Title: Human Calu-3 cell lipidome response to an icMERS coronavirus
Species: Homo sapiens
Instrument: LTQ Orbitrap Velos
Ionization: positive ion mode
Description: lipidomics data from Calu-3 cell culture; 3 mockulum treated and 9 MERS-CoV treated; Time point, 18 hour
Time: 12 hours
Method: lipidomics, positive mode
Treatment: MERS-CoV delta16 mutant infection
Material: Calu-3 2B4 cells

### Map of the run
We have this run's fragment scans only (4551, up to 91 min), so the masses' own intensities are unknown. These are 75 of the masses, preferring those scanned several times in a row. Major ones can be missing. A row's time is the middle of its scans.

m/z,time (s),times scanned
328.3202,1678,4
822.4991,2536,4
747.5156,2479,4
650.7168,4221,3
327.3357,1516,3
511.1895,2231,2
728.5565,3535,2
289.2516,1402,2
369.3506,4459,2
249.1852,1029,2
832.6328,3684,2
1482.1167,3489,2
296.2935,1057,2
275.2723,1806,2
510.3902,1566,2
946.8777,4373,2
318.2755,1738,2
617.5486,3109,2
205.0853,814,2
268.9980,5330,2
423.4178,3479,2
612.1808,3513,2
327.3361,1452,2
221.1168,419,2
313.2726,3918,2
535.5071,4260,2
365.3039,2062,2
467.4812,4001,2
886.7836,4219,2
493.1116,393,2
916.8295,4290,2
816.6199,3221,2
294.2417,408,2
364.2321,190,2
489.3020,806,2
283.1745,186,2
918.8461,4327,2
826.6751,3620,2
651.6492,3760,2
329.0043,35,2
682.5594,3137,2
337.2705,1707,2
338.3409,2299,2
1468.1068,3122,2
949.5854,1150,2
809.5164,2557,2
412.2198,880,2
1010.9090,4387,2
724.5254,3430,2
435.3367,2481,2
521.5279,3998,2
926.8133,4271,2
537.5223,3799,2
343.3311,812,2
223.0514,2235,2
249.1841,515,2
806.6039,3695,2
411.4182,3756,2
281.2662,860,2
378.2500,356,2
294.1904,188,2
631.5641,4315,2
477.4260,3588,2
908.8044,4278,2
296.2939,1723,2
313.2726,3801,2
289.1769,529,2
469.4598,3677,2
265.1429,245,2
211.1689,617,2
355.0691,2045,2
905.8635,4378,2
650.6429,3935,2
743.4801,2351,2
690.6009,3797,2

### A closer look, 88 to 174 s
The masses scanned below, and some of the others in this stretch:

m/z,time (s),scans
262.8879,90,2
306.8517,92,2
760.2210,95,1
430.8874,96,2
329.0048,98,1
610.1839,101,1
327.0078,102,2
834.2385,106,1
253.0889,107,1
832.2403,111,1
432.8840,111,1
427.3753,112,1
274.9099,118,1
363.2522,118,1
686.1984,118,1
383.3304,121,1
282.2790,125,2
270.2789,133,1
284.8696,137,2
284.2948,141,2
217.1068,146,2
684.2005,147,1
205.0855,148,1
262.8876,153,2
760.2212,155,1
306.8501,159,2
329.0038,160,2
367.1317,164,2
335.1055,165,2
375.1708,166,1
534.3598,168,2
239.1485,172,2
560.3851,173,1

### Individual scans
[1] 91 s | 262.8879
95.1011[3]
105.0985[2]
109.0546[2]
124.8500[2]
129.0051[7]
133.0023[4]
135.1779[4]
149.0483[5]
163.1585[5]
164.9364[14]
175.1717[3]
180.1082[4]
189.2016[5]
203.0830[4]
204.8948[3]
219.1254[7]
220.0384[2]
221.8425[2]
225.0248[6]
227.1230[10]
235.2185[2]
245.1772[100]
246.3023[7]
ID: Likely inorganic or metal-containing ion. This scan alone may not settle the call.

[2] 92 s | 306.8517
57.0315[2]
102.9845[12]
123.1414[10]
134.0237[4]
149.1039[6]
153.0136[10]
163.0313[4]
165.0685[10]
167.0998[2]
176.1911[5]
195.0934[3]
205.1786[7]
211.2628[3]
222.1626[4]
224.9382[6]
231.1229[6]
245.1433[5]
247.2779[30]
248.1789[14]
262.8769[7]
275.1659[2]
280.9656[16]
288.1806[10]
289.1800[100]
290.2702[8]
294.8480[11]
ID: Likely inorganic or metal-containing ion. This scan alone may not settle the call.

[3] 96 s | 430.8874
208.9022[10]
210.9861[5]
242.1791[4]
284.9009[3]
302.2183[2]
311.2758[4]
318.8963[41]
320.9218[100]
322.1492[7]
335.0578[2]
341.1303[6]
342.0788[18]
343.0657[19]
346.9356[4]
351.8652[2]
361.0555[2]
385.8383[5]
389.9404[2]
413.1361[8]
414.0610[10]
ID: Likely inorganic or metal-containing ion. This scan alone may not settle the call.

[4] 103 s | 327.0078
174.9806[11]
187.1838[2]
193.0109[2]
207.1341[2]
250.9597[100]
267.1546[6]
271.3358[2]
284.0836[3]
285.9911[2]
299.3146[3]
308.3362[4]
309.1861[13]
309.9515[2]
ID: Best ion formula, uncertain: C9H19Cl3O4P+. This scan alone may not settle the call. Some main peaks are unassigned, so the spectrum may be mixed.

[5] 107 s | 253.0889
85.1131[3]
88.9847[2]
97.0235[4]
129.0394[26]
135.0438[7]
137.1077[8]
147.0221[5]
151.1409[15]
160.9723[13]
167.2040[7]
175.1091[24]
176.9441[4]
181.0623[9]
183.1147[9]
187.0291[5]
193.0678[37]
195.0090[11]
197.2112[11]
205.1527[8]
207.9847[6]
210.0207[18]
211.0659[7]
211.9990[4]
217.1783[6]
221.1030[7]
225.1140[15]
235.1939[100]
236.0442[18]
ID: Neutral losses: C2H4O2 to 193.0678.

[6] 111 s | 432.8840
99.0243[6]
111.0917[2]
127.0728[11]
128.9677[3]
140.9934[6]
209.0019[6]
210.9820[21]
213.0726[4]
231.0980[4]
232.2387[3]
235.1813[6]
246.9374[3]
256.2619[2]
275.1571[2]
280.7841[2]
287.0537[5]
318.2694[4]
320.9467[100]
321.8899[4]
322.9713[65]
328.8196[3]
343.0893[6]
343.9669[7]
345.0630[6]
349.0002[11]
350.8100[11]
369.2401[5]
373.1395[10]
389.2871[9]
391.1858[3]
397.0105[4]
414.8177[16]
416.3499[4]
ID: Likely inorganic or metal-containing ion. This scan alone may not settle the call.

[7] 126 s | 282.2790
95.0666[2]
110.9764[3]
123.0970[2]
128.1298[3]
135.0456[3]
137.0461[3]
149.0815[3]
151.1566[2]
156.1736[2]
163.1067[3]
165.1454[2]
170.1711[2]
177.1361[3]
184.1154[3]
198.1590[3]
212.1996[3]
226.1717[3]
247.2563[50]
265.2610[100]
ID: Composition C18H36NO+; not identified further. This scan alone may not settle the call. Some main peaks are unassigned, so the spectrum may be mixed.

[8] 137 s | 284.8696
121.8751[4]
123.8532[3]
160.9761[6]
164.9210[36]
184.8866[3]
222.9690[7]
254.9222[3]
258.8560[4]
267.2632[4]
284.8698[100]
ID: Likely inorganic or metal-containing ion.

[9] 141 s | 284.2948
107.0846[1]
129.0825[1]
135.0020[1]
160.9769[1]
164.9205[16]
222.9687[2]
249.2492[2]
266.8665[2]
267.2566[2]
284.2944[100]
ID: Best ion formula, uncertain: C18H38NO+.

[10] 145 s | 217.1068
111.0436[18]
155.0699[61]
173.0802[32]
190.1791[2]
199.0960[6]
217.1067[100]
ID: Formula only (level 4): C10H16O5, [M+H]+.
Annotated peaks:
- 111.0436 C6H7O2+ (C4H10O3 lost)
- 155.0699 C8H11O3+ (C2H6O2 lost)
- 173.0802 C8H13O4+ (C2H4O lost)
- 199.0960 C10H15O4+ (H2O lost)
- 217.1067 precursor

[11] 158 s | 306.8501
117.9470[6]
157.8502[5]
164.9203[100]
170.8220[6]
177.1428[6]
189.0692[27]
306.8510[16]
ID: Likely inorganic or metal-containing ion.

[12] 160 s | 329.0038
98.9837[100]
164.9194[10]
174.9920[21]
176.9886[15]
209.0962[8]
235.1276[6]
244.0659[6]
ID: Candidate ion formulas, none certain: C6H11N4O8P2+, score 0.10.

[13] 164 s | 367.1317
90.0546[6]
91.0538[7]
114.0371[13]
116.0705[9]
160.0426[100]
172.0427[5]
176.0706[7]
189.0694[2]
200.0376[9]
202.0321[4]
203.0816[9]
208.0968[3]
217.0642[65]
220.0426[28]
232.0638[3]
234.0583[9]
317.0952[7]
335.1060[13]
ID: [M+H]+ of C17H22N2O5S, probably COC(=O)C(NC(=O)Cc1ccccc1)C1NC(C(=O)O)C(C)(C)S1. Likely class: Carboxylic acids and derivatives.
Chance of each structure for C17H22N2O5S [M+H]+:
- 72% COC(=O)C(NC(=O)Cc1ccccc1)C1NC(C(=O)O)C(C)(C)S1
- 28% something else
Annotated peaks:
- 90.0546 C3H8NO2+
- 91.0538 C7H7+ benzyl/tropylium
- 114.0371 C5H8NS+
- 116.0705 C5H10NO2+
- 160.0426 C6H10NO2S+ (piece *C1NC(C(=O)O)C(C)(C)S1)
- 172.0427 C7H10NO2S+ (C10H13NO3 lost)
- 176.0706 C10H10NO2+ (C7H13NO3S lost)
- 200.0376 C8H10NO3S+ (C9H13NO2 lost)
- 202.0321 C11H8NOS+ (C6H15NO4 lost)
- 203.0816 C11H11N2O2+ (C6H12O3S lost)
- 220.0426 C11H10NO2S+ (C6H13NO3 lost)
- 234.0583 C12H12NO2S+ (C5H11NO3 lost)
- 317.0952 C16H17N2O3S+
- 335.1060 C16H19N2O4S+ (CH4O lost)

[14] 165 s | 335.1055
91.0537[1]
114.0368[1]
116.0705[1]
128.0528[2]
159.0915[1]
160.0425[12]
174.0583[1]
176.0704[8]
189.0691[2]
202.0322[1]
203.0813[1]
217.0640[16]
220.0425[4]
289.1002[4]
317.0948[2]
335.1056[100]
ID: Level 3: C16H18N2O4S | [M+H]+ | Penicillin G or isomer | CC1(C)SC2C(N=C(O)Cc3ccccc3)C(=O)N2C1C(=O)O. Compound class: Organic acids and derivatives / Carboxylic acids and derivatives.
Annotated peaks:
- 91.0537 C7H7+
- 114.0368 C5H8NS+
- 116.0705 C5H10NO2+
- 128.0528 C6H10NS+
- 160.0425 C6H10NO2S+ (C10H9NO2 lost)
- 174.0583 C7H12NO2S+ (C9H7NO2 lost)
- 176.0704 C10H10NO2+ (C6H9NO2S lost)
- 203.0813 C11H11N2O2+ (C5H8O2S lost)
- 217.0640 C8H13N2O3S+ (C8H6O lost)
- 220.0425 C11H10NO2S+ (C5H9NO2 lost)
- 289.1002 C15H17N2O2S+ (CH2O2 lost)
- 317.0948 C16H17N2O3S+ (H2O lost)
- 335.1056 precursor

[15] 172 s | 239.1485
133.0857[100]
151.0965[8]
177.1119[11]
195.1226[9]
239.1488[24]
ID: Tentatively pentaethylene glycol, OCCOCCOCCOCCOCCO (C10H22O6, [M+H]+). Likely class: Organooxygen compounds.
Chance of each structure for C10H22O6 [M+H]+:
- 68% pentaethylene glycol, OCCOCCOCCOCCOCCO
- 32% something else
Annotated peaks:
- 133.0857 C6H13O3+ (C4H10O3 lost)
- 151.0965 C6H15O4+ (C4H8O2 lost)
- 177.1119 C8H17O4+ (C2H6O2 lost)
- 195.1226 C8H19O5+ (C2H4O lost)
- 239.1488 precursor

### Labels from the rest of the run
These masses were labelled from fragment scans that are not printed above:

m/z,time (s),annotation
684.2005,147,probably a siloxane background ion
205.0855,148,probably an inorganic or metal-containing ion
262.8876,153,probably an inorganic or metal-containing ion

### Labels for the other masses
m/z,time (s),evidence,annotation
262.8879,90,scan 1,probably an inorganic or metal-containing ion
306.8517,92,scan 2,probably an inorganic or metal-containing ion
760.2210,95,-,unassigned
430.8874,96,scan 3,probably an inorganic or metal-containing ion
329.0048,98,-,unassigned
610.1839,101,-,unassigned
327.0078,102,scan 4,tentatively C9H19Cl3O4P+ (the spectrum may be mixed)
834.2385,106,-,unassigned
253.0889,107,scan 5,unassigned
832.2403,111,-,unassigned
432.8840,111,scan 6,probably an inorganic or metal-containing ion
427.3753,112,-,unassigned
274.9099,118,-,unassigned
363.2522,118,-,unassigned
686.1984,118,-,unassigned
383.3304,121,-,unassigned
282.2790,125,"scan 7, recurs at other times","probably C18H36NO+ (the spectrum may be mixed) (perhaps background, or a peak's tail)"
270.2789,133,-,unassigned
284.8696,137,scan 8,probably an inorganic or metal-containing ion
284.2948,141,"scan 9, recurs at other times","tentatively C18H38NO+ (perhaps background, or a peak's tail)"
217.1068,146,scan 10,probably C10H16O5 [M+H]+
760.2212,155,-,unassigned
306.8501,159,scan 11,probably an inorganic or metal-containing ion
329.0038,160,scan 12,unassigned
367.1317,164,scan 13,"likely COC(=O)C(NC(=O)Cc1ccccc1)C1NC(C(=O)O)C(C)(C)S1, C17H22N2O5S [M+H]+"
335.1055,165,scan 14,"tentatively Penicillin G or an isomer, C16H18N2O4S [M+H]+"
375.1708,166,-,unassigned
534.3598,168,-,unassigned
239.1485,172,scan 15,"tentatively pentaethylene glycol, C10H22O6 [M+H]+, usually a lab contaminant"
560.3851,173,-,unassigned